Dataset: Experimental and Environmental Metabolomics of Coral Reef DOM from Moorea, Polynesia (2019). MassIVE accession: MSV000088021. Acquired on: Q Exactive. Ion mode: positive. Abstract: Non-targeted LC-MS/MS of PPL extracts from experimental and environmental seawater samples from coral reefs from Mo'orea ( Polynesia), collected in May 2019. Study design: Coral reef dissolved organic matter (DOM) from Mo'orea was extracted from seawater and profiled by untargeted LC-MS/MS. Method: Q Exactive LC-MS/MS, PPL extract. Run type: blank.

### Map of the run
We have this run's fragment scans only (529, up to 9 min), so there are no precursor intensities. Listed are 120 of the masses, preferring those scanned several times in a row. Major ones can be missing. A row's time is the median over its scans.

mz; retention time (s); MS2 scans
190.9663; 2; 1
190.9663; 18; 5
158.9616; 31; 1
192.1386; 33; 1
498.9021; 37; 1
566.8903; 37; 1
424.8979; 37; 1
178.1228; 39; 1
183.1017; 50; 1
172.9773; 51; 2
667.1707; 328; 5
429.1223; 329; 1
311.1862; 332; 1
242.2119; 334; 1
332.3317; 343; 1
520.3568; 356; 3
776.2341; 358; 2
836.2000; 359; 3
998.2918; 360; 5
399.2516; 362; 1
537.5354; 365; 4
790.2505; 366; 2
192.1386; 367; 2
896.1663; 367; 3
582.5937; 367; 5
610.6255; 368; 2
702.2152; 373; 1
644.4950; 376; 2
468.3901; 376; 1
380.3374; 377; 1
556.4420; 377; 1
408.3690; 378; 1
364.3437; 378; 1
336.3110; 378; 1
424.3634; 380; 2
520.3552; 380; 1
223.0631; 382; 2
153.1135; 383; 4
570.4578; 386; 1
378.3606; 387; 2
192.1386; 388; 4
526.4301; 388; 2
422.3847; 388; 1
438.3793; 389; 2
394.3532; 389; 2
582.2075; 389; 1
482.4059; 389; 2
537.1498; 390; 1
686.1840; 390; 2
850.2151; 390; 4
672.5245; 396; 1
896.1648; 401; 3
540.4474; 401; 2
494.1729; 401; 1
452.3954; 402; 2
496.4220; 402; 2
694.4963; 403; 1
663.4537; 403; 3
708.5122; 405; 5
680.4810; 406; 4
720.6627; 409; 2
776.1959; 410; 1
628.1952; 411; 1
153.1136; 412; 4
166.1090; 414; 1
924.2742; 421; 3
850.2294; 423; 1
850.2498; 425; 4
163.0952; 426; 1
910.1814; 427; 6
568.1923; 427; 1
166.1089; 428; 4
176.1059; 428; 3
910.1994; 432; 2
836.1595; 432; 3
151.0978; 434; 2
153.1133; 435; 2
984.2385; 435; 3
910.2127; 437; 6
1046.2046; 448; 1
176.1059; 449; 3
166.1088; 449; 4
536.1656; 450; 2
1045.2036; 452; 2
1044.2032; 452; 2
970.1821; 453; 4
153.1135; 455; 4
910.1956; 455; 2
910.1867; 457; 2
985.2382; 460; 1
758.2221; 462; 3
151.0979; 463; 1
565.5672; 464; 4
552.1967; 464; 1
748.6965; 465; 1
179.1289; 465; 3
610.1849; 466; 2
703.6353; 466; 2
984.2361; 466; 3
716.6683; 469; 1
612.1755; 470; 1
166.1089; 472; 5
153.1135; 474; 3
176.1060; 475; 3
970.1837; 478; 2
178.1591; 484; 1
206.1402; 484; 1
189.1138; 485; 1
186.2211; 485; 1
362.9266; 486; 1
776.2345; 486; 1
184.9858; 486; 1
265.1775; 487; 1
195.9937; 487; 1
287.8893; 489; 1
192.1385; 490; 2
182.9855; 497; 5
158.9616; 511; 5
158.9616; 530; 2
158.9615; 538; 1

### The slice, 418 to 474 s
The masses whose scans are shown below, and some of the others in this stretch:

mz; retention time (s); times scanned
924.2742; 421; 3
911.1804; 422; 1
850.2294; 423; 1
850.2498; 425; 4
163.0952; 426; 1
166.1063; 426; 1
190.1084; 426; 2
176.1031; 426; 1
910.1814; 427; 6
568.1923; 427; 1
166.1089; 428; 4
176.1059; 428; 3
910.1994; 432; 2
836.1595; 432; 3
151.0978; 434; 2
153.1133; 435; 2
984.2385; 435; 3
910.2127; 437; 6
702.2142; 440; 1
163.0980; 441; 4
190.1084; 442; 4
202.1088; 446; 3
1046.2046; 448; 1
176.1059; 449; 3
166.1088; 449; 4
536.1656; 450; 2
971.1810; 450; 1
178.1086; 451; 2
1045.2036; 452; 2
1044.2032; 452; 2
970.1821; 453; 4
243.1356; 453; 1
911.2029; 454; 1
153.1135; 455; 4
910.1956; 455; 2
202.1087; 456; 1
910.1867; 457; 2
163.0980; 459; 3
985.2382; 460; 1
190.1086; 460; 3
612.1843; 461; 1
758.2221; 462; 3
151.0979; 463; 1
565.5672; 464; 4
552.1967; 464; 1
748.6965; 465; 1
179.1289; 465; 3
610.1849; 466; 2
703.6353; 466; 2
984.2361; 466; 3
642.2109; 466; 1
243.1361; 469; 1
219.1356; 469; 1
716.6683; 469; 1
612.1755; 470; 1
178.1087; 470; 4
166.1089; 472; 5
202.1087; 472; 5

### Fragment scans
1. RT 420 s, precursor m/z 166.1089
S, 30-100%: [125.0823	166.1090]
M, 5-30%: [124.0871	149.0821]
Ion formula C7H12N5+; adduct and structure open. Estimated probability 1.00.
Annotated peaks:
124.0871: C6H10N3+
125.0823: C5H9N4+
149.0821: C7H9N4+
166.1090: C7H12N5+ (precursor)

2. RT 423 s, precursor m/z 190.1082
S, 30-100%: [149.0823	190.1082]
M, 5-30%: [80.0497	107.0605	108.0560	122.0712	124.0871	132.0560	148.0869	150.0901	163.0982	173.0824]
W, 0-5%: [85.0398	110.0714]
Ion formula C9H12N5+; adduct and structure open. Estimated probability 0.99.
Annotated peaks:
80.0497: C5H6N+
107.0605: C6H7N2+
108.0560: C5H6N3+
122.0712: C6H8N3+
124.0871: C6H10N3+
132.0560: C7H6N3+
148.0869: C8H10N3+
149.0823: C7H9N4+
163.0982: C8H11N4+
173.0824: C9H9N4+
190.1082: C9H12N5+ (precursor)

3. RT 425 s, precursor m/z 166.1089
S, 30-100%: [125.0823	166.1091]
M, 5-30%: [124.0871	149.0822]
Ion formula C7H12N5+; adduct and structure open. Estimated probability 1.00.
Annotated peaks:
124.0871: C6H10N3+
125.0823: C5H9N4+
149.0822: C7H9N4+
166.1091: C7H12N5+ (precursor)

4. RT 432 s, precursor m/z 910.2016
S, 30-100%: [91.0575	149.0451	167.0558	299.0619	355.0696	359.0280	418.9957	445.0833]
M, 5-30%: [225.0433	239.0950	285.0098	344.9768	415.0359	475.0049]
Likely siloxane background ion. Estimated probability 0.95.

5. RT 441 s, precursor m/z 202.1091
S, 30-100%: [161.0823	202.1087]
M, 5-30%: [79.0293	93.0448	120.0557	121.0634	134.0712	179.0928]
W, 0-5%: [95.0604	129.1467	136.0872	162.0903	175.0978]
Ion formula C10H12N5+; adduct and structure open. Estimated probability 0.99.
Annotated peaks:
79.0293: C4H3N2+
93.0448: C5H5N2+
120.0557: C6H6N3+
134.0712: C7H8N3+
161.0823: C8H9N4+
175.0978: C9H11N4+
202.1087: C10H12N5+ (precursor)

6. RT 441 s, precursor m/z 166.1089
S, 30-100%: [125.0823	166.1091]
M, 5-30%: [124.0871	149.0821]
Ion formula C7H12N5+; adduct and structure open. Estimated probability 1.00.
Annotated peaks:
124.0871: C6H10N3+
125.0823: C5H9N4+
149.0821: C7H9N4+
166.1091: C7H12N5+ (precursor)

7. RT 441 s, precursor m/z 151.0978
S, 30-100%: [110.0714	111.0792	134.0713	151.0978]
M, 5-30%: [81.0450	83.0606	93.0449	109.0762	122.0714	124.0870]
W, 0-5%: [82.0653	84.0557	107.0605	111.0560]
Ion formula C7H11N4+; adduct and structure open. Estimated probability 0.99.
Annotated peaks:
81.0450: C4H5N2+
83.0606: C4H7N2+
84.0557: C3H6N3+
93.0449: C5H5N2+
109.0762: C6H9N2+
110.0714: C5H8N3+
122.0714: C6H8N3+
124.0870: C6H10N3+
134.0713: C7H8N3+
151.0978: C7H11N4+ (precursor)

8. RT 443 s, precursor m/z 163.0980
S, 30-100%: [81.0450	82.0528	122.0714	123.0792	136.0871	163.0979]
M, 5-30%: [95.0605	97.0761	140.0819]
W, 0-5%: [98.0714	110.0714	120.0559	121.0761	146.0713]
Ion formula C8H11N4+; adduct and structure open. Estimated probability 1.00.
Annotated peaks:
81.0450: C4H5N2+
95.0605: C5H7N2+
97.0761: C5H9N2+
121.0761: C7H9N2+
122.0714: C6H8N3+
123.0792: C6H9N3+•
136.0871: C7H10N3+
163.0979: C8H11N4+ (precursor)

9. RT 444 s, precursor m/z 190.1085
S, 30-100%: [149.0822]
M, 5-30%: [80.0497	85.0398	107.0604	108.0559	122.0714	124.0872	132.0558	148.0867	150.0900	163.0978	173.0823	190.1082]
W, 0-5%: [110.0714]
Ion formula C9H12N5+; adduct and structure open. Estimated probability 0.99.
Annotated peaks:
80.0497: C5H6N+
107.0604: C6H7N2+
108.0559: C5H6N3+
122.0714: C6H8N3+
124.0872: C6H10N3+
132.0558: C7H6N3+
148.0867: C8H10N3+
149.0822: C7H9N4+
163.0978: C8H11N4+
173.0823: C9H9N4+
190.1082: C9H12N5+ (precursor)

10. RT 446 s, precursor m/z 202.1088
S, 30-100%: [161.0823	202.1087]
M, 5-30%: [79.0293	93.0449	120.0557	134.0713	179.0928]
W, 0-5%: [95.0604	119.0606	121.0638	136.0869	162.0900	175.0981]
Ion formula C10H12N5+; adduct and structure open. Estimated probability 0.99.
Annotated peaks:
79.0293: C4H3N2+
93.0449: C5H5N2+
120.0557: C6H6N3+
134.0713: C7H8N3+
161.0823: C8H9N4+
175.0981: C9H11N4+
202.1087: C10H12N5+ (precursor)

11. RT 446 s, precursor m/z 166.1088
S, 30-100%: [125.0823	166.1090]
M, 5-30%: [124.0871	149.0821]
Ion formula C7H12N5+; adduct and structure open. Estimated probability 1.00.
Annotated peaks:
124.0871: C6H10N3+
125.0823: C5H9N4+
149.0821: C7H9N4+
166.1090: C7H12N5+ (precursor)

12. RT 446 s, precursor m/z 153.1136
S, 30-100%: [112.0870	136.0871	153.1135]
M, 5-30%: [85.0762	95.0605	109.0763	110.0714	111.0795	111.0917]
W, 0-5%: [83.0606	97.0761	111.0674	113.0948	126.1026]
Ion formula C7H13N4+; adduct and structure open. Estimated probability 1.00.
Annotated peaks:
83.0606: C4H7N2+
85.0762: C4H9N2+
95.0605: C5H7N2+
109.0763: C6H9N2+
110.0714: C5H8N3+
111.0917: C6H11N2+
112.0870: C5H10N3+
136.0871: C7H10N3+
153.1135: C7H13N4+ (precursor)

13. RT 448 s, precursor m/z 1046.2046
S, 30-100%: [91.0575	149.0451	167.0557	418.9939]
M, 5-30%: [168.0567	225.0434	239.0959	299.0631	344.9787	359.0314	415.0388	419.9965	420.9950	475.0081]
Likely siloxane background ion. Estimated probability 0.95.

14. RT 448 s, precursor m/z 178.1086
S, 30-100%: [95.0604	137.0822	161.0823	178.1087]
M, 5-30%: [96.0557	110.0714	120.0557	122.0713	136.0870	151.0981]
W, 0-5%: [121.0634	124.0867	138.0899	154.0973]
Ion formula C8H12N5+; adduct and structure open. Estimated probability 1.00.
Annotated peaks:
95.0604: C5H7N2+
96.0557: C4H6N3+
110.0714: C5H8N3+
120.0557: C6H6N3+
122.0713: C6H8N3+
124.0867: C6H10N3+
136.0870: C7H10N3+
137.0822: C6H9N4+
151.0981: C7H11N4+
161.0823: C8H9N4+
178.1087: C8H12N5+ (precursor)

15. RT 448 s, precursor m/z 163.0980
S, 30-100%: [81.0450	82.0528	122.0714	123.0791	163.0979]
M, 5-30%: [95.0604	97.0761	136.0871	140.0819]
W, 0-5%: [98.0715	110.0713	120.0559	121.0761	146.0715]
Ion formula C8H11N4+; adduct and structure open. Estimated probability 1.00.
Annotated peaks:
81.0450: C4H5N2+
95.0604: C5H7N2+
97.0761: C5H9N2+
121.0761: C7H9N2+
122.0714: C6H8N3+
123.0791: C6H9N3+•
136.0871: C7H10N3+
163.0979: C8H11N4+ (precursor)

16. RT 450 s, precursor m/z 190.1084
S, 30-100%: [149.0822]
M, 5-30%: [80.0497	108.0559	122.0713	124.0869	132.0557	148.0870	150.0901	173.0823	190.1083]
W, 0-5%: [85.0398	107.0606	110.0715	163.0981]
Ion formula C9H12N5+; adduct and structure open. Estimated probability 0.99.
Annotated peaks:
80.0497: C5H6N+
107.0606: C6H7N2+
108.0559: C5H6N3+
110.0715: C5H8N3+
122.0713: C6H8N3+
124.0869: C6H10N3+
132.0557: C7H6N3+
148.0870: C8H10N3+
149.0822: C7H9N4+
163.0981: C8H11N4+
173.0823: C9H9N4+
190.1083: C9H12N5+ (precursor)

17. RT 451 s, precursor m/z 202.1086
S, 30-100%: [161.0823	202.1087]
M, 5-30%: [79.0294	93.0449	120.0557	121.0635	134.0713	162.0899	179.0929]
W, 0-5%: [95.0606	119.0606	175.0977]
Ion formula C10H12N5+; adduct and structure open. Estimated probability 0.99.
Annotated peaks:
79.0294: C4H3N2+
93.0449: C5H5N2+
120.0557: C6H6N3+
134.0713: C7H8N3+
161.0823: C8H9N4+
175.0977: C9H11N4+
202.1087: C10H12N5+ (precursor)

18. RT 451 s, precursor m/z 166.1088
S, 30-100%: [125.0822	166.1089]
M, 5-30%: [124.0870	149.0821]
Ion formula C7H12N5+; adduct and structure open. Estimated probability 1.00.
Annotated peaks:
124.0870: C6H10N3+
125.0822: C5H9N4+
149.0821: C7H9N4+
166.1089: C7H12N5+ (precursor)

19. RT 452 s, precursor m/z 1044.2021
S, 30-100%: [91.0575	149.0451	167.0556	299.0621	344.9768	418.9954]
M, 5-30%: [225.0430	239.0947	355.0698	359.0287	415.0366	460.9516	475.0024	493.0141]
Likely siloxane background ion. Estimated probability 0.95.

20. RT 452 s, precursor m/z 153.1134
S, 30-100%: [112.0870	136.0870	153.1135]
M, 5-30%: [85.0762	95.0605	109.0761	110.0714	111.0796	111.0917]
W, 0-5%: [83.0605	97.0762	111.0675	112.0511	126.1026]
Ion formula C7H13N4+; adduct and structure open. Estimated probability 1.00.
Annotated peaks:
85.0762: C4H9N2+
95.0605: C5H7N2+
109.0761: C6H9N2+
110.0714: C5H8N3+
111.0917: C6H11N2+
112.0870: C5H10N3+
126.1026: C6H12N3+
136.0870: C7H10N3+
153.1135: C7H13N4+ (precursor)

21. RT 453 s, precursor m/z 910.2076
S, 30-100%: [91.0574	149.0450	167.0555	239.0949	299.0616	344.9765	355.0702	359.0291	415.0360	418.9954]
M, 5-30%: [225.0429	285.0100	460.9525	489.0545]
Likely siloxane background ion. Estimated probability 0.95.

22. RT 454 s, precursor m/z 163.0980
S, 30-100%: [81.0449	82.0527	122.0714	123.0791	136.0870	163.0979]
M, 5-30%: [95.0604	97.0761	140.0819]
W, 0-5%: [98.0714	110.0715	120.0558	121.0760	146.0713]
Ion formula C8H11N4+; adduct and structure open. Estimated probability 1.00.
Annotated peaks:
81.0449: C4H5N2+
95.0604: C5H7N2+
97.0761: C5H9N2+
121.0760: C7H9N2+
122.0714: C6H8N3+
123.0791: C6H9N3+•
136.0870: C7H10N3+
146.0713: C8H8N3+
163.0979: C8H11N4+ (precursor)

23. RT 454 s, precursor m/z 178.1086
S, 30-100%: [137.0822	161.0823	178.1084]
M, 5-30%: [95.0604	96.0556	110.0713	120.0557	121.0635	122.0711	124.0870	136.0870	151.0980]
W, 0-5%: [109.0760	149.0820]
Ion formula C8H12N5+; adduct and structure open. Estimated probability 1.00.
Annotated peaks:
95.0604: C5H7N2+
96.0556: C4H6N3+
109.0760: C6H9N2+
110.0713: C5H8N3+
120.0557: C6H6N3+
122.0711: C6H8N3+
124.0870: C6H10N3+
136.0870: C7H10N3+
137.0822: C6H9N4+
149.0820: C7H9N4+
151.0980: C7H11N4+
161.0823: C8H9N4+
178.1084: C8H12N5+ (precursor)

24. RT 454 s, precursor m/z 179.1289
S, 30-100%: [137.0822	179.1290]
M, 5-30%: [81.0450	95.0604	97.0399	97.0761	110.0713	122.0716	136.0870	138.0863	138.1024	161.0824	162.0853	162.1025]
Ion formula C9H15N4+; adduct and structure open. Estimated probability 0.99.
Annotated peaks:
81.0450: C4H5N2+
95.0604: C5H7N2+
97.0761: C5H9N2+
110.0713: C5H8N3+
122.0716: C6H8N3+
136.0870: C7H10N3+
137.0822: C6H9N4+
138.1024: C7H12N3+
162.1025: C9H12N3+
179.1290: C9H15N4+ (precursor)

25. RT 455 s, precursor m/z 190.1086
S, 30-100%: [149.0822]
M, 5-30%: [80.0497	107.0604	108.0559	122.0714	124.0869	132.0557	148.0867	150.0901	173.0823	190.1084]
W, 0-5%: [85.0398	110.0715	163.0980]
Ion formula C9H12N5+; adduct and structure open. Estimated probability 0.99.
Annotated peaks:
80.0497: C5H6N+
107.0604: C6H7N2+
108.0559: C5H6N3+
122.0714: C6H8N3+
124.0869: C6H10N3+
132.0557: C7H6N3+
148.0867: C8H10N3+
149.0822: C7H9N4+
163.0980: C8H11N4+
173.0823: C9H9N4+
190.1084: C9H12N5+ (precursor)

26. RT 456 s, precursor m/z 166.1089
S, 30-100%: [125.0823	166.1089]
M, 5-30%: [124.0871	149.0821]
Ion formula C7H12N5+; adduct and structure open. Estimated probability 1.00.
Annotated peaks:
124.0871: C6H10N3+
125.0823: C5H9N4+
149.0821: C7H9N4+
166.1089: C7H12N5+ (precursor)

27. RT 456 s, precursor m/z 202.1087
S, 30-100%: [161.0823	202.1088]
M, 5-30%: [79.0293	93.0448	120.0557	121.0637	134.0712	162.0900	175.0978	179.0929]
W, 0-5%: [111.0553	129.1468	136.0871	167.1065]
Ion formula C10H12N5+; adduct and structure open. Estimated probability 0.99.
Annotated peaks:
79.0293: C4H3N2+
93.0448: C5H5N2+
120.0557: C6H6N3+
134.0712: C7H8N3+
161.0823: C8H9N4+
175.0978: C9H11N4+
202.1088: C10H12N5+ (precursor)

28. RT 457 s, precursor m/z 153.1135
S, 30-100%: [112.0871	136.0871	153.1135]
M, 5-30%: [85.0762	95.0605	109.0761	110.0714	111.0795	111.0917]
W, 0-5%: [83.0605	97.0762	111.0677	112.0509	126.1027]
Ion formula C7H13N4+; adduct and structure open. Estimated probability 1.00.
Annotated peaks:
85.0762: C4H9N2+
95.0605: C5H7N2+
109.0761: C6H9N2+
110.0714: C5H8N3+
111.0917: C6H11N2+
112.0871: C5H10N3+
136.0871: C7H10N3+
153.1135: C7H13N4+ (precursor)

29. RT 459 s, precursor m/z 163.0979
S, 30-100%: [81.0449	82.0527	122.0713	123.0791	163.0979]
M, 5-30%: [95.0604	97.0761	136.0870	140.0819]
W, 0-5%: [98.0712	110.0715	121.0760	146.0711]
Ion formula C8H11N4+; adduct and structure open. Estimated probability 1.00.
Annotated peaks:
81.0449: C4H5N2+
95.0604: C5H7N2+
97.0761: C5H9N2+
121.0760: C7H9N2+
122.0713: C6H8N3+
123.0791: C6H9N3+•
136.0870: C7H10N3+
163.0979: C8H11N4+ (precursor)

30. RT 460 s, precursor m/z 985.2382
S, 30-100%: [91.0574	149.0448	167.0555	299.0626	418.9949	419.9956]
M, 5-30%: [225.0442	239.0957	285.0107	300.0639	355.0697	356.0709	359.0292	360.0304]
Likely siloxane background ion. Estimated probability 0.95.

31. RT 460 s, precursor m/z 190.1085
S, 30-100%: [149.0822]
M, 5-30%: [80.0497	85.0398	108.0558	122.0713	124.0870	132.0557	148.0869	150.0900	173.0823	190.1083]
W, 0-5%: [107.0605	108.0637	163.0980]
Ion formula C9H12N5+; adduct and structure open. Estimated probability 0.99.
Annotated peaks:
80.0497: C5H6N+
108.0558: C5H6N3+
122.0713: C6H8N3+
124.0870: C6H10N3+
132.0557: C7H6N3+
148.0869: C8H10N3+
149.0822: C7H9N4+
163.0980: C8H11N4+
173.0823: C9H9N4+
190.1083: C9H12N5+ (precursor)

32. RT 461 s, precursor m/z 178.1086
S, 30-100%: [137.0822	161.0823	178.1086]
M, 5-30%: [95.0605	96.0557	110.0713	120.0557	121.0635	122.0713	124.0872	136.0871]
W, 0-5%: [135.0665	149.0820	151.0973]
Ion formula C8H12N5+; adduct and structure open. Estimated probability 1.00.
Annotated peaks:
95.0605: C5H7N2+
96.0557: C4H6N3+
110.0713: C5H8N3+
120.0557: C6H6N3+
122.0713: C6H8N3+
124.0872: C6H10N3+
135.0665: C6H7N4+
136.0871: C7H10N3+
137.0822: C6H9N4+
149.0820: C7H9N4+
151.0973: C7H11N4+
161.0823: C8H9N4+
178.1086: C8H12N5+ (precursor)

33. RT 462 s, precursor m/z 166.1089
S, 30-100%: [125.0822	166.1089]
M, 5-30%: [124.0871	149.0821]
Ion formula C7H12N5+; adduct and structure open. Estimated probability 1.00.
Annotated peaks:
124.0871: C6H10N3+
125.0822: C5H9N4+
149.0821: C7H9N4+
166.1089: C7H12N5+ (precursor)

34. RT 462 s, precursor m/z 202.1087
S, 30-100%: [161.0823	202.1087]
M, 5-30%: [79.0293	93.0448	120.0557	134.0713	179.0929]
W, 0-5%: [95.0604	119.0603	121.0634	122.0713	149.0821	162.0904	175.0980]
Ion formula C10H12N5+; adduct and structure open. Estimated probability 0.99.
Annotated peaks:
79.0293: C4H3N2+
93.0448: C5H5N2+
120.0557: C6H6N3+
134.0713: C7H8N3+
161.0823: C8H9N4+
175.0980: C9H11N4+
202.1087: C10H12N5+ (precursor)

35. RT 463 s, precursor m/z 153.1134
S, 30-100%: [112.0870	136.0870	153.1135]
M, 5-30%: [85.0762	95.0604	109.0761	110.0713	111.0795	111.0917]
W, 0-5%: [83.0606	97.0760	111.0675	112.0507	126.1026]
Ion formula C7H13N4+; adduct and structure open. Estimated probability 1.00.
Annotated peaks:
85.0762: C4H9N2+
95.0604: C5H7N2+
109.0761: C6H9N2+
110.0713: C5H8N3+
111.0917: C6H11N2+
112.0870: C5H10N3+
126.1026: C6H12N3+
136.0870: C7H10N3+
153.1135: C7H13N4+ (precursor)

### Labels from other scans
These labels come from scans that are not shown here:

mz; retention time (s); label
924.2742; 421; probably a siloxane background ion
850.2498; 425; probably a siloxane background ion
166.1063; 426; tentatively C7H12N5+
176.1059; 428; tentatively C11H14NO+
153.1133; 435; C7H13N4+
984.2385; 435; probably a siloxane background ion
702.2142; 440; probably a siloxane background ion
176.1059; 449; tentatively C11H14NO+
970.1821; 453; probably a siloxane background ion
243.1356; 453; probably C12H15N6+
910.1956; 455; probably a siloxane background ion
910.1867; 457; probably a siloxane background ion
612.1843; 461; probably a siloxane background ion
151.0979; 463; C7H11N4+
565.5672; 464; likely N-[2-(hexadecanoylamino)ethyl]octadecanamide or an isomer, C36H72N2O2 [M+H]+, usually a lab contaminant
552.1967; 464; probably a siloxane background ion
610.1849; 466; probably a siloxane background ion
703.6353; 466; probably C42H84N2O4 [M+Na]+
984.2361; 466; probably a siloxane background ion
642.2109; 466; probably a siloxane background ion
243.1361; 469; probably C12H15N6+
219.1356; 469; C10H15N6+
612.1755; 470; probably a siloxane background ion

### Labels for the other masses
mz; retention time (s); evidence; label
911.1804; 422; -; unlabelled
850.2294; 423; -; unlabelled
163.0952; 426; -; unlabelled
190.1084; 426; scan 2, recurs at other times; C9H12N5+ (perhaps background, or a peak's tail)
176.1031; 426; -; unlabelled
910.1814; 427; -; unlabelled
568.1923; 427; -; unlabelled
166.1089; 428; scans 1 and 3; C7H12N5+
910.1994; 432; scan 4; probably a siloxane background ion
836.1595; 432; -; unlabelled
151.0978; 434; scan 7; C7H11N4+
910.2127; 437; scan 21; probably a siloxane background ion
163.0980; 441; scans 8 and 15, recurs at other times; C8H11N4+ (perhaps background, or a peak's tail)
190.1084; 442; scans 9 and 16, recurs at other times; C9H12N5+ (perhaps background, or a peak's tail)
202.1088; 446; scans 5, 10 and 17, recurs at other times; C10H12N5+ (perhaps background, or a peak's tail)
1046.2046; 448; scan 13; probably a siloxane background ion
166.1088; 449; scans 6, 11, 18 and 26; C7H12N5+
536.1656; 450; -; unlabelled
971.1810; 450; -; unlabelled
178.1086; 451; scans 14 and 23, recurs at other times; C8H12N5+ (perhaps background, or a peak's tail)
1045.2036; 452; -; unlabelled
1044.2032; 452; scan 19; probably a siloxane background ion
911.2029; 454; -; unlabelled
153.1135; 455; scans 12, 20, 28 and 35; C7H13N4+
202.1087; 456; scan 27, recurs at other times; C10H12N5+ (perhaps background, or a peak's tail)
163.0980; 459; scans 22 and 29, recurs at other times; C8H11N4+ (perhaps background, or a peak's tail)
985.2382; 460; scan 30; probably a siloxane background ion
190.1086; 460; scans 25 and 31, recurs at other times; C9H12N5+ (perhaps background, or a peak's tail)
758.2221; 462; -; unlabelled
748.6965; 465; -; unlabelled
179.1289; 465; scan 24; C9H15N4+
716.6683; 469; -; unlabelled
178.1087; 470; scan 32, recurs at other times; C8H12N5+ (perhaps background, or a peak's tail)
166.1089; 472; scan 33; C7H12N5+
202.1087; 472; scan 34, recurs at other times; C10H12N5+ (perhaps background, or a peak's tail)